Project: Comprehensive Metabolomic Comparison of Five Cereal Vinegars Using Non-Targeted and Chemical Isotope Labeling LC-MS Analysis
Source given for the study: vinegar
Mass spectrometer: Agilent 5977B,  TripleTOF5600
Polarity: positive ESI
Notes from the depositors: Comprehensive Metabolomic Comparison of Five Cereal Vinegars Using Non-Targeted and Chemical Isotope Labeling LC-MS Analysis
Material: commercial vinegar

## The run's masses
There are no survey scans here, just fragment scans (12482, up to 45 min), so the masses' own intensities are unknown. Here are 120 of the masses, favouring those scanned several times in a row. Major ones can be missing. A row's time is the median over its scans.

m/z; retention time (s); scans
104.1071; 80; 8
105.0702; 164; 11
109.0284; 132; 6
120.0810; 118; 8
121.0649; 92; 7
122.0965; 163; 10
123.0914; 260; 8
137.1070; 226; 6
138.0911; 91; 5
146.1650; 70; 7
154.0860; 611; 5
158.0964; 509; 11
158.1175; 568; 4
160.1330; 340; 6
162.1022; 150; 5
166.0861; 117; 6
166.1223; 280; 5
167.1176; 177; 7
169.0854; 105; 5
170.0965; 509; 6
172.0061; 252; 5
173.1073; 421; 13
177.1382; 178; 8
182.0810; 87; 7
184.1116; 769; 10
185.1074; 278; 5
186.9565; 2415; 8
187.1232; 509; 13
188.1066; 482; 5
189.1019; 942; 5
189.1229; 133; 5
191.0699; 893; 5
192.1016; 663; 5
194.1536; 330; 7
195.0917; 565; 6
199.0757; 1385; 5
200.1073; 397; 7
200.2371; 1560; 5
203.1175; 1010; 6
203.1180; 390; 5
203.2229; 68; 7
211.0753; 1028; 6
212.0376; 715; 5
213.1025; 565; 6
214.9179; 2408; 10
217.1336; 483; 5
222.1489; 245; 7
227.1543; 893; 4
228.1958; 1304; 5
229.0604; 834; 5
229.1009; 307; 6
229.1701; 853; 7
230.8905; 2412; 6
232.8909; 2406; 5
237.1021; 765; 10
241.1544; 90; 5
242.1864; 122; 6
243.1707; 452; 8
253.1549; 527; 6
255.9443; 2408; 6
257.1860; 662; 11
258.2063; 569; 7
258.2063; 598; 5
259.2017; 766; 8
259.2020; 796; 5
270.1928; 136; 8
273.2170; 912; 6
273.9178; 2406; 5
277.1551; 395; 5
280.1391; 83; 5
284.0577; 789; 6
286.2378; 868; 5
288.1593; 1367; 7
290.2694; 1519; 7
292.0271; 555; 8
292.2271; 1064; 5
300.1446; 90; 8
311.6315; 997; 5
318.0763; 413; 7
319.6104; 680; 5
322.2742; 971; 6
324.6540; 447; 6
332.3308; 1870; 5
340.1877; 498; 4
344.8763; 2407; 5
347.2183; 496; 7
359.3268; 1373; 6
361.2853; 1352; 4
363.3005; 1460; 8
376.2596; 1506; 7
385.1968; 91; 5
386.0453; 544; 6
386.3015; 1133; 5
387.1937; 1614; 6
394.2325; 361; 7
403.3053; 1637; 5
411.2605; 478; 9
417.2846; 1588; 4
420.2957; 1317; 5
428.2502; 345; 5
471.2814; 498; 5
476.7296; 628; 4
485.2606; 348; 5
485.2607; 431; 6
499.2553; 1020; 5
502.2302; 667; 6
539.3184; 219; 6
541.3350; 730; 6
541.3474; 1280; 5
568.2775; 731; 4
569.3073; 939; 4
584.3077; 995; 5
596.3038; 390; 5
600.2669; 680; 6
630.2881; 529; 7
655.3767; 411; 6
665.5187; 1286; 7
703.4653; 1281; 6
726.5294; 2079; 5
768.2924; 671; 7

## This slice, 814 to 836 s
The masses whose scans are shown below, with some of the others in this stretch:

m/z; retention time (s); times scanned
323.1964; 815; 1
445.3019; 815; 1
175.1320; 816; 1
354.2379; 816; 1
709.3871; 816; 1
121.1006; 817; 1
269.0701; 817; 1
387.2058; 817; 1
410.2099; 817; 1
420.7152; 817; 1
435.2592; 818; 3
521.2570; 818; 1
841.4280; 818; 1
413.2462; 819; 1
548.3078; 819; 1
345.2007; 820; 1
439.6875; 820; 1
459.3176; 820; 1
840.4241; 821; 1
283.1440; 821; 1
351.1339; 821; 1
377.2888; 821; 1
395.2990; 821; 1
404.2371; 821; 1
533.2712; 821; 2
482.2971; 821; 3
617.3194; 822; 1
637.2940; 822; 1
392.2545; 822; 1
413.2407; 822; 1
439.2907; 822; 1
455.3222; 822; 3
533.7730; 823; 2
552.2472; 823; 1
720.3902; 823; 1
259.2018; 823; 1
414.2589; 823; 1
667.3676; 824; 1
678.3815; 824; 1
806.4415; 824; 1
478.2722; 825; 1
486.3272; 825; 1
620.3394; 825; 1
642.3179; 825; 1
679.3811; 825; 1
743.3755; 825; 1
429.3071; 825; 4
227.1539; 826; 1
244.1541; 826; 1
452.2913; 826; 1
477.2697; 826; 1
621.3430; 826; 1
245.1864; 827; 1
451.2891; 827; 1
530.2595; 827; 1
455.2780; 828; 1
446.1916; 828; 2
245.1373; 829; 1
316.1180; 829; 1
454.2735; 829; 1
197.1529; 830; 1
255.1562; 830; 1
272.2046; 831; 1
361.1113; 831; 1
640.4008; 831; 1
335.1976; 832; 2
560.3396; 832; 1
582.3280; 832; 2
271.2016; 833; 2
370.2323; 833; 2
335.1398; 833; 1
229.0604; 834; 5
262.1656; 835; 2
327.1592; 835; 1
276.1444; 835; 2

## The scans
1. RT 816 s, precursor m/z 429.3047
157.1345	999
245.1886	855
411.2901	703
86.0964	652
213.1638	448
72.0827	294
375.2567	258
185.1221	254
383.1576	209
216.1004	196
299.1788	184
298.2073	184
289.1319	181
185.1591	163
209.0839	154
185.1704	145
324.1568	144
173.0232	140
The ion is C21H41N4O5+. This scan alone may not settle the call.

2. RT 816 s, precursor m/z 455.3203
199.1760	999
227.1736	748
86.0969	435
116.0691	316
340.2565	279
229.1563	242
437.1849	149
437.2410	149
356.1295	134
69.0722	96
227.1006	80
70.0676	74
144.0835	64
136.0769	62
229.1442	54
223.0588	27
Ion formula probably C23H43N4O5+. This scan alone may not settle the call.

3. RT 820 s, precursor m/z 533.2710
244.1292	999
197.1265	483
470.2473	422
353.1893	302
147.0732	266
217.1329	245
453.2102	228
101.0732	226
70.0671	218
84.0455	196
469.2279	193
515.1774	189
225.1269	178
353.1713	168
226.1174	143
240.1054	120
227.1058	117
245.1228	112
By mass alone: 84.0455 C4H6NO+.

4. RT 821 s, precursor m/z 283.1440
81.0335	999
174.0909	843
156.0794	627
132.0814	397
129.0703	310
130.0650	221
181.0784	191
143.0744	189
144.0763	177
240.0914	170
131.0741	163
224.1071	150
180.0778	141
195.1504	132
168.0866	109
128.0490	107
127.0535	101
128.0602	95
By mass alone: 132.0814 C9H10N+, 130.0650 C9H8N+, 129.0703 C10H9+.

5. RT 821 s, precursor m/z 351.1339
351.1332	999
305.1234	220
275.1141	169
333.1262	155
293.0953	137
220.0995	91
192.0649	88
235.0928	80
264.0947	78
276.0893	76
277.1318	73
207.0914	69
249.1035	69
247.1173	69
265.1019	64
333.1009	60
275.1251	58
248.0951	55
Ion formula probably C20H19N2O4+.

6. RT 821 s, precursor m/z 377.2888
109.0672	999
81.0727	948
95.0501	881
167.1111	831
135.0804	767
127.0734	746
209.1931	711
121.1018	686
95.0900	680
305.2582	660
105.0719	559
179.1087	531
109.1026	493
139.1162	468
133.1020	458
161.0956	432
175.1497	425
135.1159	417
By mass alone: 133.1020 C10H13+, 121.1018 C9H13+, 109.1026 C8H13+, 95.0501 C6H7O+.

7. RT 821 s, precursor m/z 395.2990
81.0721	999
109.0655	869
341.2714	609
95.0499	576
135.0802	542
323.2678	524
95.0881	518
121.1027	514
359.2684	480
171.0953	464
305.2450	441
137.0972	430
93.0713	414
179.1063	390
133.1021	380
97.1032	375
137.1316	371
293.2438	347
By mass alone: 137.0972 C9H13O+, 133.1021 C10H13+, 121.1027 C9H13+, 95.0499 C6H7O+, 93.0713 C7H9+.

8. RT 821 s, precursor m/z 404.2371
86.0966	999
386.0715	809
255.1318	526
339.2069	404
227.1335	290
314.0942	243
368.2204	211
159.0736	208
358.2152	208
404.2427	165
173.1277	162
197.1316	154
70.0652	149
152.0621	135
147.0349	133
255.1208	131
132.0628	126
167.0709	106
By mass alone: 86.0966 C5H12N+, 70.0652 C4H8N+.

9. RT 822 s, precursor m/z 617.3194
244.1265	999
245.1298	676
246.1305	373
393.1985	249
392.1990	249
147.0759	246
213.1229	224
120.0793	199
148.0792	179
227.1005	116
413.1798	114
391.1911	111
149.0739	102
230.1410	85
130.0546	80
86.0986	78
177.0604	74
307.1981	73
Ion C30H43N6O8+, likely [M+H]+ of C30H42N6O8; structure open. The selected precursor is its M+2 isotope peak. Estimated probability 0.77.

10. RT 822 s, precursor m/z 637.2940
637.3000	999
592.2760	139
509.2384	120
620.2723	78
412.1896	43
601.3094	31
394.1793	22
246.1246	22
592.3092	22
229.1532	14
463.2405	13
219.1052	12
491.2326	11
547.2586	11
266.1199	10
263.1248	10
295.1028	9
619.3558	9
Ion C30H42N6NaO8+, likely [M+Na]+ of C30H42N6O8; structure open. Estimated probability 0.91. Class: Polypeptides. This ion alone may not settle the call.
Fragment ions:
m/z 229.1532 C9H22N2NaO3+
m/z 266.1199 C17H16NO2+
m/z 463.2405 C22H36N2NaO7+
m/z 491.2326 C27H31N4O5+
m/z 547.2586 C30H35N4O6+
m/z 592.2760 C29H39N5NaO7+ loss of CH3NO
m/z 620.2723 C30H39N5NaO8+ loss of NH3
m/z 637.3000 C30H42N6NaO8+ (precursor)

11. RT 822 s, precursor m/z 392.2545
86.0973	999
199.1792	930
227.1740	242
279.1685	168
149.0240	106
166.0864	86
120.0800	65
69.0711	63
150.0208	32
[M+H]+ of C21H33N3O4; a weak lead is Leu-Leu-Phe, CC(C)CC(N)C(=O)NC(CC(C)C)C(=O)NC(Cc1ccccc1)C(=O)O or something close to it.

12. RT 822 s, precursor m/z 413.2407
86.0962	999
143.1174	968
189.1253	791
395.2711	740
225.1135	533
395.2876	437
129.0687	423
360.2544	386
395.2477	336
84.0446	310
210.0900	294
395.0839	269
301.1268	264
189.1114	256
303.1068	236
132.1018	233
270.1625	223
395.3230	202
By mass alone: 86.0962 C5H12N+, 84.0446 C4H6NO+.

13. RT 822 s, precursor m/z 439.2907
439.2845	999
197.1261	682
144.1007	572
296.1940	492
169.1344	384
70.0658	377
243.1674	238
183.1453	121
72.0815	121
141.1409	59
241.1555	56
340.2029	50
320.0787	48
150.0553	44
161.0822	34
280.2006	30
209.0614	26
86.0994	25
By mass alone: 72.0815 C4H10N+, 70.0658 C4H8N+.

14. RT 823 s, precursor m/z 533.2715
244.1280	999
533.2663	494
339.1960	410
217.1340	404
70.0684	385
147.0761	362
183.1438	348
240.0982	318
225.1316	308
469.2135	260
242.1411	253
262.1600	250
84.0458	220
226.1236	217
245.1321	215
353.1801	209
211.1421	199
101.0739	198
By mass alone: 147.0761 C5H11N2O3+, 84.0458 C4H6NO+.

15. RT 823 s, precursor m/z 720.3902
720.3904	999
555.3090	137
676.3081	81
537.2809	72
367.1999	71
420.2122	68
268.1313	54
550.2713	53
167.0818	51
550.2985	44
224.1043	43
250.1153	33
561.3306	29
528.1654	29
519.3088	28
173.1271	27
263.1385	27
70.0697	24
No annotation.

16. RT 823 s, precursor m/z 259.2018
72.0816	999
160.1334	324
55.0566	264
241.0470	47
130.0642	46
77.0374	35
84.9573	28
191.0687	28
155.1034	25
Ion C13H27N2O3+, likely [M+H]+ of C13H26N2O3; structure open. Estimated probability 0.94. Class: Carboxylic acids and derivatives.
Fragment ions:
m/z 72.0816 C4H10N+
m/z 160.1334 C8H18NO2+ loss of C5H9NO

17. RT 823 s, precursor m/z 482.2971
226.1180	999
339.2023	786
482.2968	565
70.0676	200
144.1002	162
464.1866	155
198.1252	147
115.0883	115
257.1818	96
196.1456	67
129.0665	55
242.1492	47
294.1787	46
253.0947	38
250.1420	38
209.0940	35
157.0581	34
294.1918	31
Not annotated.

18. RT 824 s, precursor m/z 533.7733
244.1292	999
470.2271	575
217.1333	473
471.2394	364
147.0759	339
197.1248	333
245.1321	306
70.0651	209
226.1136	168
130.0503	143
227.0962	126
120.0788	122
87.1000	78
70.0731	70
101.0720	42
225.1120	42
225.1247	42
By mass alone: 147.0759 C5H11N2O3+, 130.0503 C5H8NO3+, 70.0651 C4H8N+.

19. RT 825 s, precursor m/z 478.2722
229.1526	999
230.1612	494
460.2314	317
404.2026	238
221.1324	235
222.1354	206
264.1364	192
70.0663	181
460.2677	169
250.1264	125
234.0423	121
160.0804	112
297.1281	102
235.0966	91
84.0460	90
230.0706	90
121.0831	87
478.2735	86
The ion is C24H37N4O6+. The selected precursor is its M+1 isotope peak.

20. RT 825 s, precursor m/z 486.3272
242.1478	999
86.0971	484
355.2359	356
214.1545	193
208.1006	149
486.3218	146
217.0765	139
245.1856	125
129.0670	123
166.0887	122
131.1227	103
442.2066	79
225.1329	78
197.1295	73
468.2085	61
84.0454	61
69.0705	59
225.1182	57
Ion C23H44N5O6+, likely [M+H]+ of C23H43N5O6; structure open. Estimated probability 0.95.
Fragment ions:
m/z 69.0705 C5H9+
m/z 84.0454 C4H6NO+
m/z 86.0971 C5H12N+
m/z 129.0670 C5H9N2O2+
m/z 197.1295 C10H17N2O2+
m/z 208.1006 C14H12N2+•
m/z 214.1545 C10H20N3O2+
m/z 217.0765 C15H9N2+
m/z 225.1329 C9H21O6+
m/z 242.1478 C6H20N5O5+
m/z 245.1856 C12H25N2O3+
m/z 355.2359 C17H31N4O4+

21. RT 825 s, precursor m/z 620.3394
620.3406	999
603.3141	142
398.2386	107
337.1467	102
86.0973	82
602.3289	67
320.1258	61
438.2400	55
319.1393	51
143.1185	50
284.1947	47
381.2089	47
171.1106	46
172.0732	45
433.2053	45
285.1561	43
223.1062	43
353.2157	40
Mass differences fit NH3 to 603.3141, H2O to 602.3289. By mass alone: 86.0973 C5H12N+.

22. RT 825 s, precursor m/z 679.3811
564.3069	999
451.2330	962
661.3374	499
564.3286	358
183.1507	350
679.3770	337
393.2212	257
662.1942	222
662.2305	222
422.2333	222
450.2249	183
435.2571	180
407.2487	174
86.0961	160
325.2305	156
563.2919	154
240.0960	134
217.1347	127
By mass alone: 86.0961 C5H12N+.

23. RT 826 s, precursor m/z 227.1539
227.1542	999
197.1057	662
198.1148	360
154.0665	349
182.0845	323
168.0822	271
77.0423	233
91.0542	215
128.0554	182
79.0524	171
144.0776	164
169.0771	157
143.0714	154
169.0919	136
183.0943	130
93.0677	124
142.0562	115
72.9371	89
Ion C15H19N2+, likely [M+H]+ of C15H18N2; structure open.

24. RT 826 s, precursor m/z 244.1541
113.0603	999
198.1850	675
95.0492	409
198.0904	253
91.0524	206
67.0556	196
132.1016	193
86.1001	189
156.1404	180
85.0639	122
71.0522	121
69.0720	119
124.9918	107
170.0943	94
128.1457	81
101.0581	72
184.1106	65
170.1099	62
Ion formula probably C12H22NO4+. This ion alone may not settle the call. Estimated probability 0.89.
Fragment ions:
m/z 85.0639 C5H9O+
m/z 95.0492 C6H7O+
m/z 113.0603 C6H9O2+
m/z 198.0904 C10H14O4+•

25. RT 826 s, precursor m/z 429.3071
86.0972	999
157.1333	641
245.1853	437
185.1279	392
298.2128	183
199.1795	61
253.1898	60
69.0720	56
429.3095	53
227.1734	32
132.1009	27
Ion C21H41N4O5+, likely [M+H]+ of C21H40N4O5; structure open. Estimated probability 0.98. Class: Polypeptides.
Fragment ions:
m/z 86.0972 C5H12N+
m/z 157.1333 C8H17N2O+
m/z 185.1279 C9H17N2O2+
m/z 245.1853 C12H25N2O3+
m/z 298.2128 C15H28N3O3+
m/z 429.3095 C21H41N4O5+ (precursor)

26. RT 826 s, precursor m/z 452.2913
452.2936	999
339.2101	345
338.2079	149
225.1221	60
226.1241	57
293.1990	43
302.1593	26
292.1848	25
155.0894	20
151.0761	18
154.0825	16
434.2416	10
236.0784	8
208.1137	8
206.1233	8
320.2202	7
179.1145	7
The ion is C21H40N4NaO5+. The selected precursor is its M+1 isotope peak.

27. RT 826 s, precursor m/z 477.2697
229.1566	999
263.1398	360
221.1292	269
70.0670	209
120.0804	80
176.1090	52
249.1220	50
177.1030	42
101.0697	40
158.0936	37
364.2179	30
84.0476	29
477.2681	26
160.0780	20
Ion C24H37N4O6+, likely [M+H]+ of C24H36N4O6; structure open. Estimated probability 0.97.
Fragment ions:
m/z 120.0804 C8H10N+
m/z 177.1030 C10H13N2O+
m/z 221.1292 C12H17N2O2+
m/z 229.1566 C11H21N2O3+
m/z 263.1398 C14H19N2O3+
m/z 477.2681 C24H37N4O6+ (precursor)

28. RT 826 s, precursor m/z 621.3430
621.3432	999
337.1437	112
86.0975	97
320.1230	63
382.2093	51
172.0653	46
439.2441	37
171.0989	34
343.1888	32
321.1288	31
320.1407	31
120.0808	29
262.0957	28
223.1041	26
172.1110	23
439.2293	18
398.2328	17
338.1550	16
By mass alone: 120.0808 C8H10N+, 86.0975 C5H12N+.

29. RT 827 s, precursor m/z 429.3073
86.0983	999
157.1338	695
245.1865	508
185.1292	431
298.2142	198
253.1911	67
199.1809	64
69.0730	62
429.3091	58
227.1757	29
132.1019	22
Ion C21H41N4O5+, likely [M+H]+ of C21H40N4O5; structure open. Estimated probability 0.97. Class: Polypeptides.
Fragment ions:
m/z 157.1338 C8H17N2O+
m/z 185.1292 C9H17N2O2+
m/z 199.1809 C11H23N2O+
m/z 245.1865 C12H25N2O3+
m/z 253.1911 C14H25N2O2+
m/z 298.2142 C15H28N3O3+
m/z 429.3091 C21H41N4O5+ (precursor)

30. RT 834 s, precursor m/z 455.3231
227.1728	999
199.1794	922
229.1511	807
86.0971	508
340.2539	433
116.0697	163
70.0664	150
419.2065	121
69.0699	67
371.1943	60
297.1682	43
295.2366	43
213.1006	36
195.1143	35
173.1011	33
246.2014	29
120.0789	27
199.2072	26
Ion C23H43N4O5+, likely [M+H]+ of C23H42N4O5; structure open.

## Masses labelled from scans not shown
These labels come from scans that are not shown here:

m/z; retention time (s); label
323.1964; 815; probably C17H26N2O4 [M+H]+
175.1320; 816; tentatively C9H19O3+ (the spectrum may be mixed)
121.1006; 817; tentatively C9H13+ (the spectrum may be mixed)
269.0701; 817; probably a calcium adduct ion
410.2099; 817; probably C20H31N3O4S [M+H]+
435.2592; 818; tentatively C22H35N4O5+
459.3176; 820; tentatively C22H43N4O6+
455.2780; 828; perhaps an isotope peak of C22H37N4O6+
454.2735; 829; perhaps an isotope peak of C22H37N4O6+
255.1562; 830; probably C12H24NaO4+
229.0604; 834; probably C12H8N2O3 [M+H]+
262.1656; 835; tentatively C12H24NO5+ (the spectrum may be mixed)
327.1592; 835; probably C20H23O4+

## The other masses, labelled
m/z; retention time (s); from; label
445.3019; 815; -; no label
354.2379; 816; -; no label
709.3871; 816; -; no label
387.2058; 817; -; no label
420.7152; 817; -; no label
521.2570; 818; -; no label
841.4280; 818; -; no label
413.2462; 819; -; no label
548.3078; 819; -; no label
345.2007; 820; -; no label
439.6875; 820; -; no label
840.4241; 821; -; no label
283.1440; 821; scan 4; no label
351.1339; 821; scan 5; tentatively C20H19N2O4+
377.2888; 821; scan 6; no label
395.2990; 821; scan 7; no label
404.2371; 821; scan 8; no label
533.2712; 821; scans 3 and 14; no label
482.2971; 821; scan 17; no label
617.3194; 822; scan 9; perhaps an isotope peak of C30H43N6O8+
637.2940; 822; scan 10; probably C30H42N6O8 [M+Na]+
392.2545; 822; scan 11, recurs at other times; tentatively Leu-Leu-Phe or an isomer, C21H33N3O4 [M+H]+ (perhaps background, or a peak's tail)
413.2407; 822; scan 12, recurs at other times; no label (perhaps background, or a peak's tail)
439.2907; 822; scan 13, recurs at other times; no label (perhaps background, or a peak's tail)
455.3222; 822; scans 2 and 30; probably C23H42N4O5 [M+H]+
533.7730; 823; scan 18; no label
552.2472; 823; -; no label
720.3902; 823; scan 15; no label
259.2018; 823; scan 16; probably C13H26N2O3 [M+H]+
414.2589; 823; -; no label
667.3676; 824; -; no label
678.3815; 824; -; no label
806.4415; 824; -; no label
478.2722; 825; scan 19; perhaps an isotope peak of C24H37N4O6+
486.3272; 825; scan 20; probably C23H43N5O6 [M+H]+
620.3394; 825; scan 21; no label
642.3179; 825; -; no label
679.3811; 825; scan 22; no label
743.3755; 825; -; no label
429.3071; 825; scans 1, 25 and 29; probably C21H40N4O5 [M+H]+
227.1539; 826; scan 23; probably C15H18N2 [M+H]+
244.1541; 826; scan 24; tentatively C12H22NO4+
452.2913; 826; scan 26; perhaps an isotope peak of C21H40N4NaO5+
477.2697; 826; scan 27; probably C24H36N4O6 [M+H]+
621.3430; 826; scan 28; no label
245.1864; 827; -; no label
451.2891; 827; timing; probably [M+Na]+ of the molecule that gives 429.3071 (C21H40N4O5)
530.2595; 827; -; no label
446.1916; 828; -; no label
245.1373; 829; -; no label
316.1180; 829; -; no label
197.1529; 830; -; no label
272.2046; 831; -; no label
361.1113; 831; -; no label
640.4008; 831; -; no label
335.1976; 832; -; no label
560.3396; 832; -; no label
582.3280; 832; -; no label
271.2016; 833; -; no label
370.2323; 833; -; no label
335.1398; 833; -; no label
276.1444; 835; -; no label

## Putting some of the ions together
- At 825 s, 2 masses probably come from one molecule, C21H40N4O5: 429.3071 [M+H]+ and 451.2891 [M+Na]+.